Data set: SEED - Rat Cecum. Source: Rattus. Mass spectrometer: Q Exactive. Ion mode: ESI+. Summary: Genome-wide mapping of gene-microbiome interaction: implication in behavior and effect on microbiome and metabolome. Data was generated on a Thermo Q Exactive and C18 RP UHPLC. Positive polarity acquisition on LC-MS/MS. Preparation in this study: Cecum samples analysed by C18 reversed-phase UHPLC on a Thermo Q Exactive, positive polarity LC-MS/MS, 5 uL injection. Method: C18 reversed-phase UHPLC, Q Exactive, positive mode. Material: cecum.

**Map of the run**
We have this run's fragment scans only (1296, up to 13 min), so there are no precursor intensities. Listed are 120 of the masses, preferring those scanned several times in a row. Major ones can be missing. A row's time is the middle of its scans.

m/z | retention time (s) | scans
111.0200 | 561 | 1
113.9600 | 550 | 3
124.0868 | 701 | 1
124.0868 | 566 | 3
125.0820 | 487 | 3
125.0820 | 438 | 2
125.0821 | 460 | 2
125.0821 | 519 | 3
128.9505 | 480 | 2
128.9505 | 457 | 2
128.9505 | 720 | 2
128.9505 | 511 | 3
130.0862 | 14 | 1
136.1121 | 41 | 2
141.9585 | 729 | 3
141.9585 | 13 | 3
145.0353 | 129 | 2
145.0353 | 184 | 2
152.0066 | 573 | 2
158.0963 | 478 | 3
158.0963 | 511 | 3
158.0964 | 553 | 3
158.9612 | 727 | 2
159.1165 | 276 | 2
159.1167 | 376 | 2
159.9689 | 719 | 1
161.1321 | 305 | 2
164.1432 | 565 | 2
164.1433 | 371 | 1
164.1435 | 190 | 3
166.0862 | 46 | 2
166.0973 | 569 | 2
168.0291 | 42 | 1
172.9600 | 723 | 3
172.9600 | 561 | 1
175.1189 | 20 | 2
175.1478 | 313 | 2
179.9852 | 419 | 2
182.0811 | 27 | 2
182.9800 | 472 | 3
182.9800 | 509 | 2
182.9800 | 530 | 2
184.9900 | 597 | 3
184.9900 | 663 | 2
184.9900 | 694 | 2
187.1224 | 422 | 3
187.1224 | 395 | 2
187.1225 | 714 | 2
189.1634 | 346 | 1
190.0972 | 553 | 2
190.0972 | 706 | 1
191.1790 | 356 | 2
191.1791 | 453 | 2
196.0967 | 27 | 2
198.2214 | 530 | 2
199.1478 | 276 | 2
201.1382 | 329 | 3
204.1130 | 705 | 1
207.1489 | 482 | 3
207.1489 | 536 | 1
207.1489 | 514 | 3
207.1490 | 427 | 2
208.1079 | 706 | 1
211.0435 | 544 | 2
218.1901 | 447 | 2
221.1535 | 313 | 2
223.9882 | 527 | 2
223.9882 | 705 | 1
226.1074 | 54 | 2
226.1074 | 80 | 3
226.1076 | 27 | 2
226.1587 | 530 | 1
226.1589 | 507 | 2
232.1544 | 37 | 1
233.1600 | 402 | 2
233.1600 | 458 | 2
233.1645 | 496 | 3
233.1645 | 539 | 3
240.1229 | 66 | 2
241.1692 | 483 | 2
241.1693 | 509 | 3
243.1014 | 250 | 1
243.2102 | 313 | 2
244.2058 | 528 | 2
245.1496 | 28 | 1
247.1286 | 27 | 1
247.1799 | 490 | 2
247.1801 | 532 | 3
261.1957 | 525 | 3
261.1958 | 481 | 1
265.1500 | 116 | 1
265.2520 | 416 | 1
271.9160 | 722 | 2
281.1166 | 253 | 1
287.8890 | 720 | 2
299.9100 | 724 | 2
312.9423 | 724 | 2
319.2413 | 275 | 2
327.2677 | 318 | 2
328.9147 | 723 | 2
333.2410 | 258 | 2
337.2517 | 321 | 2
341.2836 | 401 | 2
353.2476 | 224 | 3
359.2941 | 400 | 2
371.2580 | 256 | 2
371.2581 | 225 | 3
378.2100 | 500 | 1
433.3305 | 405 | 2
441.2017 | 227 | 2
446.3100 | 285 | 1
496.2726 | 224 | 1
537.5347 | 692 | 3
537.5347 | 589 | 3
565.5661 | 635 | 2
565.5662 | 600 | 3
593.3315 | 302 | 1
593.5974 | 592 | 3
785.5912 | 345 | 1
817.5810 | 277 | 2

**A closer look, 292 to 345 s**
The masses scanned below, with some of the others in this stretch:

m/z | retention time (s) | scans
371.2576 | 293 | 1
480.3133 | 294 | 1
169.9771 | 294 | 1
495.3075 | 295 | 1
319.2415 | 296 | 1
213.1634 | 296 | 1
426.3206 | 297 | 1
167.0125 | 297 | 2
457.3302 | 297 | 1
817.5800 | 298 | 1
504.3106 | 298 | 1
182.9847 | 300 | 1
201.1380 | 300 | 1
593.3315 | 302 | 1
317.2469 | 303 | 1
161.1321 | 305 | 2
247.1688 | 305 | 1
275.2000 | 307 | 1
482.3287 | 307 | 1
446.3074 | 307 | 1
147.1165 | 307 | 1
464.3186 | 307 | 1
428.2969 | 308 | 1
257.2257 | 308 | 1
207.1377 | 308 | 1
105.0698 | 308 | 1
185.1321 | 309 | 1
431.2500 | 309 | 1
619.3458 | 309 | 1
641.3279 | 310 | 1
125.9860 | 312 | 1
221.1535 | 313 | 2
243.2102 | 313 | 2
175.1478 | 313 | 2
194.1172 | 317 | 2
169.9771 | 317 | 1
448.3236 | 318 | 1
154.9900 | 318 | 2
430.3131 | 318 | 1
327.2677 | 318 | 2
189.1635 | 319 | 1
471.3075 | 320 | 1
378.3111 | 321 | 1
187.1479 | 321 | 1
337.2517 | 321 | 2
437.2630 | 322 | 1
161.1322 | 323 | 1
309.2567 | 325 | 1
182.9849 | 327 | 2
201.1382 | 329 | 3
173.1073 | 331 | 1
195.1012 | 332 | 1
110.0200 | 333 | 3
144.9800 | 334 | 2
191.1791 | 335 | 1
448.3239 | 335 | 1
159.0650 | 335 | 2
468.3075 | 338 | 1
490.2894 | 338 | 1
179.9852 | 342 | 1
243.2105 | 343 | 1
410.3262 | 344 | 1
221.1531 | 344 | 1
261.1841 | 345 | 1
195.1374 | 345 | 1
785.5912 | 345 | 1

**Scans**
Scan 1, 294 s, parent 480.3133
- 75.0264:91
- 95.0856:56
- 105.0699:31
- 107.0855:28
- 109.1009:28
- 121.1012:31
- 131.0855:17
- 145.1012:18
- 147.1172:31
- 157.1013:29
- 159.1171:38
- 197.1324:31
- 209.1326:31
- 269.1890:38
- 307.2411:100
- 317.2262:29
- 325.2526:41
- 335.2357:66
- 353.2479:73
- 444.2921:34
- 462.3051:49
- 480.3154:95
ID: Likely formula C27H45NO4S ([M+H]+, ion C27H46NO4S+).
Assigned peaks: m/z 480.3154 C27H46NO4S+ precursor; m/z 462.3051 C27H44NO3S+ (loss of H2O); m/z 444.2921 C27H42NO2S+ (loss of 2 H2O); m/z 353.2479 C24H33O2+; m/z 335.2357 C24H31O+; m/z 325.2526 C23H33O+; m/z 317.2262 C24H29+; m/z 269.1890 C19H25O+; m/z 209.1326 C16H17+; m/z 197.1324 C15H17+; m/z 159.1171 C12H15+; m/z 157.1013 C12H13+; m/z 147.1172 C11H15+; m/z 145.1012 C11H13+; m/z 131.0855 C10H11+; m/z 121.1012 C9H13+; m/z 109.1009 C8H13+; m/z 107.0855 C8H11+; m/z 105.0699 C8H9+; m/z 95.0856 C7H11+; m/z 75.0264 C3H7S+
Ranked candidates for C27H45NO4S [M+H]+: CSCCNC(=O)C=CC(C)C1CCC2C3C(O)C(O)C4CC(O)CCC4(C)C3CCC12C (in silico), p=0.11; CSCCNC(=O)CC=C(C)C1CCC2C3C(O)CC4CC(O)CCC4(C)C3CC(O)C12C (in silico), p=0.04; none of these, p=0.85

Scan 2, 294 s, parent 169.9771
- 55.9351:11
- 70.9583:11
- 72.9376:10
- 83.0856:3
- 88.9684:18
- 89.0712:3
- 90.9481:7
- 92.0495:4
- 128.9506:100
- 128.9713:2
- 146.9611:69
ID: Reads as inorganic or metal-containing ion.

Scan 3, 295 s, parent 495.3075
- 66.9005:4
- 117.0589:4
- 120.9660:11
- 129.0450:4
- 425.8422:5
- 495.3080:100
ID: Ion formula C29H44NaO5+; adduct and structure open. This ion alone may not settle the call.

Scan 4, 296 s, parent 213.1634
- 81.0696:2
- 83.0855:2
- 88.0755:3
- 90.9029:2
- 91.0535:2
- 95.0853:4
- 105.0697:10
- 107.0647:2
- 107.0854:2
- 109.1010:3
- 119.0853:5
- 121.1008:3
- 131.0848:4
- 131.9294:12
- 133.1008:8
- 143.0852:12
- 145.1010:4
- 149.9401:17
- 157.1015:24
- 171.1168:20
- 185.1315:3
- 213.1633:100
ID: Best ion formula, uncertain: C16H21+.
Assigned peaks: m/z 213.1633 C16H21+ precursor; m/z 185.1315 C14H17+ (loss of C2H4); m/z 171.1168 C13H15+ (loss of C3H6); m/z 157.1015 C12H13+ (loss of C4H8); m/z 145.1010 C11H13+ (loss of C5H8); m/z 143.0852 C11H11+ (loss of C5H10); m/z 133.1008 C10H13+ (loss of C6H8); m/z 131.0848 C10H11+ (loss of C6H10); m/z 121.1008 C9H13+ (loss of C7H8); m/z 119.0853 C9H11+ (loss of C7H10); m/z 109.1010 C8H13+; m/z 107.0854 C8H11+; m/z 105.0697 C8H9+; m/z 95.0853 C7H11+; m/z 91.0535 C7H7+; m/z 83.0855 C6H11+; m/z 81.0696 C6H9+

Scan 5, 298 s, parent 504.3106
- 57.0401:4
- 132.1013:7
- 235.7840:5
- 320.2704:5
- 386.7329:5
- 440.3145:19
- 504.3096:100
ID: Best ion formula, uncertain: C27H47NNaO4S+. A better scan would help confirm this.
Assigned peaks: m/z 504.3096 C27H47NNaO4S+ precursor; m/z 440.3145 C26H43NNaO3+ (loss of CH4OS); m/z 320.2704 C21H36O2+•; m/z 132.1013 C6H14NO2+

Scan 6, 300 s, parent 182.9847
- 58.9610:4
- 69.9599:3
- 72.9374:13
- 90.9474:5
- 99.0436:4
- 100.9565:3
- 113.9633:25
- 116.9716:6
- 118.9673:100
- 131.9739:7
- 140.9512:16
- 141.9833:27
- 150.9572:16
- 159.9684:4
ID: Reads as inorganic or metal-containing ion.

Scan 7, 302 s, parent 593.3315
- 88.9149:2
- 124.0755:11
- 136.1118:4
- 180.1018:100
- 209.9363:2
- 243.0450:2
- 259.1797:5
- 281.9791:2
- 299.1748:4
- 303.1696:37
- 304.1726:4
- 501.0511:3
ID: Tentatively Urobilinogen, CCC1=C(C)C(Cc2[nH]c(Cc3[nH]c(CC4NC(=O)C(C)=C4CC)c(C)c3CCC(=O)O)c(CCC(=O)O)c2C)NC1=O (C33H44N4O6, [M+H]+).
Assigned peaks: m/z 303.1696 C17H23N2O3+; m/z 259.1797 C16H23N2O+; m/z 180.1018 C10H14NO2+; m/z 124.0755 C7H10NO+
Ranked candidates for C33H44N4O6 [M+H]+: Urobilinogen, CCC1=C(C)C(Cc2[nH]c(Cc3[nH]c(CC4NC(=O)C(C)=C4CC)c(C)c3CCC(=O)O)c(CCC(=O)O)c2C)NC1=O, p=0.61; CCC1=C(C)C(Cc2[nH]c(Cc3[nH]c(CC4NC(=O)C(CC)=C4C)c(C)c3CCC(=O)O)c(CCC(=O)O)c2C)NC1=O, p=0.06; none of these, p=0.33

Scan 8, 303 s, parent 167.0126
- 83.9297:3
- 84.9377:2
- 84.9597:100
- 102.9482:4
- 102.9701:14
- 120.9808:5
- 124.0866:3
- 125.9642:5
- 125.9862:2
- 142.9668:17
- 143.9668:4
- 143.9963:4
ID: Reads as inorganic or metal-containing ion.

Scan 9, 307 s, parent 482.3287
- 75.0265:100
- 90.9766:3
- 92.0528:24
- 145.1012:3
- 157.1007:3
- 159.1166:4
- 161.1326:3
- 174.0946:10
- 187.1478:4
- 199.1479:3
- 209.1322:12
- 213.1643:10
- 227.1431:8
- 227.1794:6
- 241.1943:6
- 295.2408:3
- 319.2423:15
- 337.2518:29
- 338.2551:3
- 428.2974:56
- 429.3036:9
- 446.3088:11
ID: Tentatively CSCCNC(=O)CCC(C)C1CCC2C3C(O)CC4CC(O)CCC4(C)C3CC(O)C12C (C27H47NO4S, [M+H]+).
Assigned peaks: m/z 446.3088 C27H44NO2S+ (loss of 2 H2O); m/z 428.2974 C27H42NOS+ (loss of 3 H2O); m/z 337.2518 C24H33O+; m/z 319.2423 C24H31+; m/z 241.1943 C18H25+; m/z 227.1794 C17H23+; m/z 227.1431 C16H19O+; m/z 213.1643 C16H21+; m/z 209.1322 C16H17+; m/z 174.0946 C8H16NOS+; m/z 92.0528 C3H10NS+; m/z 75.0265 C3H7S+
Ranked candidates for C27H47NO4S [M+H]+: CSCCNC(=O)CCC(C)C1CCC2C3C(O)CC4CC(O)CCC4(C)C3CC(O)C12C, p=0.52; CSCCNC(=O)CCC(C)C1CCC2C3C(O)C(O)C4CC(O)CCC4(C)C3CCC12C, p=0.23; none of these, p=0.25

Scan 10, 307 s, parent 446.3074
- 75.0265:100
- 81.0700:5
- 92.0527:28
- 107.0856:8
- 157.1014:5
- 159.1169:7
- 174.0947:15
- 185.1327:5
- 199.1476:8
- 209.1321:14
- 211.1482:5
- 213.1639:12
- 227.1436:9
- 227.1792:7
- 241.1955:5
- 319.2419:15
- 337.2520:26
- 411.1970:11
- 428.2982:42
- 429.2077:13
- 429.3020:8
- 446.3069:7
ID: Elutes with scan 9, and together they fit one molecule, C27H47NO4S, as [M+H]+ there and [M+H-2H2O]+ here. Tentatively CSCCNC(=O)CCC(C)C1CCC2C3C(O)CC4CC(O)CCC4(C)C3CC(O)C12C (C27H47NO4S, [M+H-2H2O]+).
Assigned peaks: m/z 446.3069 C27H44NO2S+ precursor; m/z 428.2982 C27H42NOS+ (loss of H2O); m/z 337.2520 C24H33O+; m/z 319.2419 C24H31+; m/z 241.1955 C18H25+; m/z 227.1792 C17H23+; m/z 227.1436 C16H19O+; m/z 213.1639 C16H21+; m/z 211.1482 C16H19+; m/z 209.1321 C16H17+; m/z 199.1476 C15H19+; m/z 185.1327 C14H17+; m/z 174.0947 C8H16NOS+; m/z 159.1169 C12H15+; m/z 157.1014 C12H13+; m/z 107.0856 C8H11+; m/z 92.0527 C3H10NS+; m/z 81.0700 C6H9+; m/z 75.0265 C3H7S+
Ranked candidates for C27H47NO4S [M+H-2H2O]+: CSCCNC(=O)CCC(C)C1CCC2C3C(O)CC4CC(O)CCC4(C)C3CC(O)C12C, p=0.67; none of these, p=0.33

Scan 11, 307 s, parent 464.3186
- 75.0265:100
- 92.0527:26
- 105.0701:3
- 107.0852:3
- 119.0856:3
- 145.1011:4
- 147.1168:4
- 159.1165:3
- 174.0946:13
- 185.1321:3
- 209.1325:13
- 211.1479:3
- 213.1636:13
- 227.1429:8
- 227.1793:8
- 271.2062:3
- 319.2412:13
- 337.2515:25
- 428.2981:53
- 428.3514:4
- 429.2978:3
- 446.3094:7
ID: Elutes with scan 9, and together they fit one molecule, C27H47NO4S, as [M+H]+ there and [M+H-H2O]+ here. Tentatively CSCCNC(=O)CCC(C)C1CCC2C3C(O)CC4CC(O)CCC4(C)C3CC(O)C12C (C27H47NO4S, [M+H-H2O]+).
Assigned peaks: m/z 446.3094 C27H44NO2S+ (loss of H2O); m/z 428.2981 C27H42NOS+ (loss of 2 H2O); m/z 337.2515 C24H33O+; m/z 319.2412 C24H31+; m/z 227.1793 C17H23+; m/z 227.1429 C16H19O+; m/z 213.1636 C16H21+; m/z 209.1325 C16H17+; m/z 174.0946 C8H16NOS+; m/z 147.1168 C11H15+; m/z 92.0527 C3H10NS+; m/z 75.0265 C3H7S+
Ranked candidates for C27H47NO4S [M+H-H2O]+: CSCCNC(=O)CCC(C)C1CCC2C3C(O)CC4CC(O)CCC4(C)C3CC(O)C12C, p=0.56; CSCCNC(=O)CCC(C)C1CCC2C3C(O)C(O)C4CC(O)CCC4(C)C3CCC12C, p=0.09; none of these, p=0.35

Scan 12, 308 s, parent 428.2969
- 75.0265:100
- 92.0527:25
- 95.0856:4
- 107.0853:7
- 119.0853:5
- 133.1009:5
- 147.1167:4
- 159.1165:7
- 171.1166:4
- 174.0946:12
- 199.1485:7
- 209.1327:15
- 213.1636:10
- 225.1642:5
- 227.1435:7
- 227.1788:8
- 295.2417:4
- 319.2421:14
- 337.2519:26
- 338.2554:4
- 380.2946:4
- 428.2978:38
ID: Best ion formula, uncertain: C27H42NOS+.
Assigned peaks: m/z 428.2978 C27H42NOS+ precursor; m/z 380.2946 C26H38NO+ (loss of CH4S); m/z 337.2519 C24H33O+ (loss of C3H9NS); m/z 319.2421 C24H31+; m/z 295.2417 C22H31+; m/z 227.1788 C17H23+; m/z 227.1435 C16H19O+; m/z 225.1642 C17H21+; m/z 213.1636 C16H21+; m/z 209.1327 C16H17+; m/z 199.1485 C15H19+; m/z 174.0946 C8H16NOS+; m/z 171.1166 C13H15+; m/z 159.1165 C12H15+; m/z 133.1009 C10H13+; m/z 119.0853 C9H11+; m/z 107.0853 C8H11+; m/z 95.0856 C7H11+; m/z 92.0527 C3H10NS+; m/z 75.0265 C3H7S+
Ranked candidates for C27H45NO3S [M+H-2H2O]+: CSCCNC(=O)CCC(C)C1CCC2C3C=CC4CC(O)CCC4(C)C3CC(O)C12C (in silico), p=0.19; none of these, p=0.81

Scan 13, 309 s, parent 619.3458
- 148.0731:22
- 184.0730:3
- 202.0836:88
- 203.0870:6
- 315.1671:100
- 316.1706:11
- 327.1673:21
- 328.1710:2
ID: [M+Na]+ of C33H48N4O6, probably Stercobilinogen, CCC1C(=O)NC(Cc2[nH]c(Cc3[nH]c(CC4NC(=O)C(C)C4CC)c(C)c3CCC(=O)O)c(CCC(=O)O)c2C)C1C.
Assigned peaks: m/z 202.0836 C10H13NNaO2+; m/z 148.0731 C7H11NNaO+
Ranked candidates for C33H48N4O6 [M+Na]+: Stercobilinogen, CCC1C(=O)NC(Cc2[nH]c(Cc3[nH]c(CC4NC(=O)C(C)C4CC)c(C)c3CCC(=O)O)c(CCC(=O)O)c2C)C1C, p=0.77; none of these, p=0.23

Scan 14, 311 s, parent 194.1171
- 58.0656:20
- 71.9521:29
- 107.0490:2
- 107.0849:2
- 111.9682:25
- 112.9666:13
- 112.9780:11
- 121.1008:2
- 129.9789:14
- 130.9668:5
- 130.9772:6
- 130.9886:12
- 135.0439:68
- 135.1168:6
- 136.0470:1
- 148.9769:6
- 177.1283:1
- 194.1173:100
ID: Likely formula C11H16NO2 ([M]+, ion C11H16NO2+).

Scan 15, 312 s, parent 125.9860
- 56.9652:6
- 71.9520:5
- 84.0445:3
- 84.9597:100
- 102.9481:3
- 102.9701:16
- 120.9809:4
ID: Reads as calcium adduct ion (CaC3H4NO2+).

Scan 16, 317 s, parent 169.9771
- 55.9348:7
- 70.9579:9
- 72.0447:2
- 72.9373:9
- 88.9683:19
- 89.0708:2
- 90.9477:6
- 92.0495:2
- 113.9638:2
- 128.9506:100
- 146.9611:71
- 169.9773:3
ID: Reads as inorganic or metal-containing ion.

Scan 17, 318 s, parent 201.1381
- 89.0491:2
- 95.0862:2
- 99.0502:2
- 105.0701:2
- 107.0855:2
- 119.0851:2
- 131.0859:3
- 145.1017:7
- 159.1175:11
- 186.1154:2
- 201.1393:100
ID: Likely formula C13H16N2 ([M+H]+, ion C13H17N2+).
Assigned peaks: m/z 201.1393 C13H17N2+ precursor; m/z 186.1154 C12H14N2+•; m/z 159.1175 C12H15+ (loss of CH2N2); m/z 145.1017 C11H13+ (loss of C2H4N2); m/z 131.0859 C10H11+ (loss of C3H6N2); m/z 119.0851 C9H11+ (loss of C4H6N2); m/z 107.0855 C8H11+ (loss of C5H6N2); m/z 105.0701 C8H9+ (loss of C5H8N2); m/z 95.0862 C7H11+

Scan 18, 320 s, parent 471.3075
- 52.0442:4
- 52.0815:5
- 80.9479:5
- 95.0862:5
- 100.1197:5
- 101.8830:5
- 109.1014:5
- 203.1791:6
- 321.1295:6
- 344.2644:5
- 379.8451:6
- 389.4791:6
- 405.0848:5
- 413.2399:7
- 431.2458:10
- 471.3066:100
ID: Best ion formula, uncertain: C27H44NaO5+. A better scan would help confirm this.

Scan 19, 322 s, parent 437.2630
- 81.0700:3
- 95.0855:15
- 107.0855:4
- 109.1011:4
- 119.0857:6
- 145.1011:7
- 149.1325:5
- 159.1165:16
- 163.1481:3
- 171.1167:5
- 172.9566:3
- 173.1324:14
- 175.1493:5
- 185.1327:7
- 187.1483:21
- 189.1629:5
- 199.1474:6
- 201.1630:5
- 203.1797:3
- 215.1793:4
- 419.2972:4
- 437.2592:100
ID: By mass alone: 173.1324 C13H17+, 171.1167 C13H15+, 163.1481 C12H19+, 159.1165 C12H15+, 149.1325 C11H17+, 145.1011 C11H13+, 119.0857 C9H11+, 109.1011 C8H13+, 107.0855 C8H11+, 95.0855 C7H11+, 81.0700 C6H9+. Tentative formulas, best first: C23H37N2O6+ 0.23.

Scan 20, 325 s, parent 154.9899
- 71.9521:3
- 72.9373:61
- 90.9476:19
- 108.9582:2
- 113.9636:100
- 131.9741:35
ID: Reads as inorganic or metal-containing ion.

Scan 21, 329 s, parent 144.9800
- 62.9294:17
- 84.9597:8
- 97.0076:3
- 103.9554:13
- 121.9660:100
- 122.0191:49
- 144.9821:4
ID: Reads as inorganic or metal-containing ion.

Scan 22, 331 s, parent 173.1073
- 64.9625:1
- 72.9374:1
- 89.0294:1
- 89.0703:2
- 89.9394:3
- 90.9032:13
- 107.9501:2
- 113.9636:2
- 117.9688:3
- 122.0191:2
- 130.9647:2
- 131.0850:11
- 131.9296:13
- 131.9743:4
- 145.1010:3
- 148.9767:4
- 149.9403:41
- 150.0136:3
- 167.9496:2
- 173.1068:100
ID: Reads as inorganic or metal-containing ion. A better scan would help confirm this.

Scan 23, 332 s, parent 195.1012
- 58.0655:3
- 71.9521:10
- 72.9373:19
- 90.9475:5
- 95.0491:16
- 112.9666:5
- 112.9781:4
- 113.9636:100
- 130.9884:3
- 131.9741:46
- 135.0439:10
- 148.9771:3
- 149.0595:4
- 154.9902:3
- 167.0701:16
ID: Likely formula C11H14O3 ([M+H]+, ion C11H15O3+). Some main peaks are unassigned, so the spectrum may be mixed.

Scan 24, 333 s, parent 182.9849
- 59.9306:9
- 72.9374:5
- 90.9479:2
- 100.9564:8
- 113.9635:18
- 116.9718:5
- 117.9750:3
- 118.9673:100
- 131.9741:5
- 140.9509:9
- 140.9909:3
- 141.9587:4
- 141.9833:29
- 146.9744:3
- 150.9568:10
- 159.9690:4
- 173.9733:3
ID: Reads as inorganic or metal-containing ion.

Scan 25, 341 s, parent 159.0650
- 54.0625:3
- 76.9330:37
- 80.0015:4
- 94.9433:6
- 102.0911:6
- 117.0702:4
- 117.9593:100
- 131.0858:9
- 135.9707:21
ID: Reads as inorganic or metal-containing ion.

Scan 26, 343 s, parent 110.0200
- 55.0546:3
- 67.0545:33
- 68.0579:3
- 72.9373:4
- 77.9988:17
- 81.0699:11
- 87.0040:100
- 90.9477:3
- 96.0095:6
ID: No confident match or formula.

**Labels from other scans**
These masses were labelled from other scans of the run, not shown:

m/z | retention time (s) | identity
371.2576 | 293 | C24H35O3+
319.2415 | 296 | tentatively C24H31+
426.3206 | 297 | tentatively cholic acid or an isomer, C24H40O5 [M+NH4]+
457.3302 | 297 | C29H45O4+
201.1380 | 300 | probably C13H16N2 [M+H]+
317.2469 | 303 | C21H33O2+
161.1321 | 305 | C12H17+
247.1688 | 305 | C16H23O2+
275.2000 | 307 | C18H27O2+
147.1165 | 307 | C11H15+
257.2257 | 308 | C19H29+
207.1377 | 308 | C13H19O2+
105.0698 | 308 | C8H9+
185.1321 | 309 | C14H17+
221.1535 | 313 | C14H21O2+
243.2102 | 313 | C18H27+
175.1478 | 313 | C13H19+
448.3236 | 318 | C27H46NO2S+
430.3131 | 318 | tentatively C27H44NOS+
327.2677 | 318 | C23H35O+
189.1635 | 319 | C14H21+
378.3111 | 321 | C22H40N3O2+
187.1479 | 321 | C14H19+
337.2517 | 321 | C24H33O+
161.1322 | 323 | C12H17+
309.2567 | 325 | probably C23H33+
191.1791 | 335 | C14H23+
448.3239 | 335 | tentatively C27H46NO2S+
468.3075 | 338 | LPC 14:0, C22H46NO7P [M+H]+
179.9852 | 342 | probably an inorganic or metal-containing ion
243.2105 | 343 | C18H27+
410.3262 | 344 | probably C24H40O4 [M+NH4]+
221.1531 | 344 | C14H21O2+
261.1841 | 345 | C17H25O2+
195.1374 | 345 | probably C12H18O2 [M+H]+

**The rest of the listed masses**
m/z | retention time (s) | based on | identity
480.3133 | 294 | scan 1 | probably C27H45NO4S [M+H]+
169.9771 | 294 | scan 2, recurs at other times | probably an inorganic or metal-containing ion (perhaps background, or a peak's tail)
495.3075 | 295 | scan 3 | probably C29H44NaO5+
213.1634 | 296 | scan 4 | tentatively C16H21+
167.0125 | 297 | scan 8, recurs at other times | probably an inorganic or metal-containing ion (perhaps background, or a peak's tail)
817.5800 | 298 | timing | probably [2M+H]+ of the molecule that gives 426.3206 (tentatively cholic acid or an isomer)
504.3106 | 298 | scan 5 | tentatively C27H47NNaO4S+
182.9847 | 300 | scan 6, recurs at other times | probably an inorganic or metal-containing ion (perhaps background, or a peak's tail)
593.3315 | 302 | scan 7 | tentatively Urobilinogen, C33H44N4O6 [M+H]+
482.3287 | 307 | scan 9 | tentatively CSCCNC(=O)CCC(C)C1CCC2C3C(O)CC4CC(O)CCC4(C)C3CC(O)C12C, C27H47NO4S [M+H]+
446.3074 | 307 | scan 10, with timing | probably [M+H-2H2O]+ of the molecule that gives 482.3287 (C27H47NO4S)
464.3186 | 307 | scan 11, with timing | probably [M+H-H2O]+ of the molecule that gives 482.3287 (C27H47NO4S)
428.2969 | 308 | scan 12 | tentatively C27H42NOS+
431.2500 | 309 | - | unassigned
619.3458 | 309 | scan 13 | likely Stercobilinogen, C33H48N4O6 [M+Na]+
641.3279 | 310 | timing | probably [M+2Na-H]+ of the molecule that gives 619.3458 (likely Stercobilinogen)
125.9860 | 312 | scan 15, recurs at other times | probably a calcium adduct ion (perhaps background, or a peak's tail)
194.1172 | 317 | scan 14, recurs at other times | probably C11H16NO2 [M]+ (perhaps background, or a peak's tail)
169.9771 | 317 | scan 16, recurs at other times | probably an inorganic or metal-containing ion (perhaps background, or a peak's tail)
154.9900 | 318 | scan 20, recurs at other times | probably an inorganic or metal-containing ion (perhaps background, or a peak's tail)
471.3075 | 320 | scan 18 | tentatively C27H44NaO5+
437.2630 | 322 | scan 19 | unassigned
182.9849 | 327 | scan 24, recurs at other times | probably an inorganic or metal-containing ion (perhaps background, or a peak's tail)
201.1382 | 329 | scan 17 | probably C13H16N2 [M+H]+
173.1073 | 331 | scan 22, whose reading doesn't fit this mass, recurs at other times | unassigned (perhaps background, or a peak's tail)
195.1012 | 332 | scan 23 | probably C11H14O3 [M+H]+ (the spectrum may be mixed)
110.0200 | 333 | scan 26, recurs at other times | unassigned (perhaps background, or a peak's tail)
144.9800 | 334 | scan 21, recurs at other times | probably an inorganic or metal-containing ion (perhaps background, or a peak's tail)
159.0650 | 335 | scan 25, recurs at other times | probably an inorganic or metal-containing ion (perhaps background, or a peak's tail)
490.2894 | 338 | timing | probably [M+Na]+ of the molecule that gives 468.3075 (LPC 14:0)
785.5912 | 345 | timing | probably [2M+H]+ of the molecule that gives 410.3262 (C24H40O4)

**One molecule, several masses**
- At 297 s, 2 masses probably come from one molecule, tentatively cholic acid or an isomer (C24H40O5): 426.3206 [M+NH4]+ and 817.5800 [2M+H]+.
- At 307 s, 3 masses probably come from one molecule, tentatively CSCCNC(=O)CCC(C)C1CCC2C3C(O)CC4CC(O)CCC4(C)C3CC(O)C12C (C27H47NO4S): 482.3287 [M+H]+, 464.3186 [M+H-H2O]+ and 446.3074 [M+H-2H2O]+.
- At 309 s, 2 masses probably come from one molecule, likely Stercobilinogen (C33H48N4O6): 619.3458 [M+Na]+ and 641.3279 [M+2Na-H]+.
- At 338 s, 2 masses probably come from one molecule, LPC 14:0 (C22H46NO7P): 468.3075 [M+H]+ and 490.2894 [M+Na]+.
- At 344 s, 2 masses probably come from one molecule, C24H40O4: 410.3262 [M+NH4]+ and 785.5912 [2M+H]+.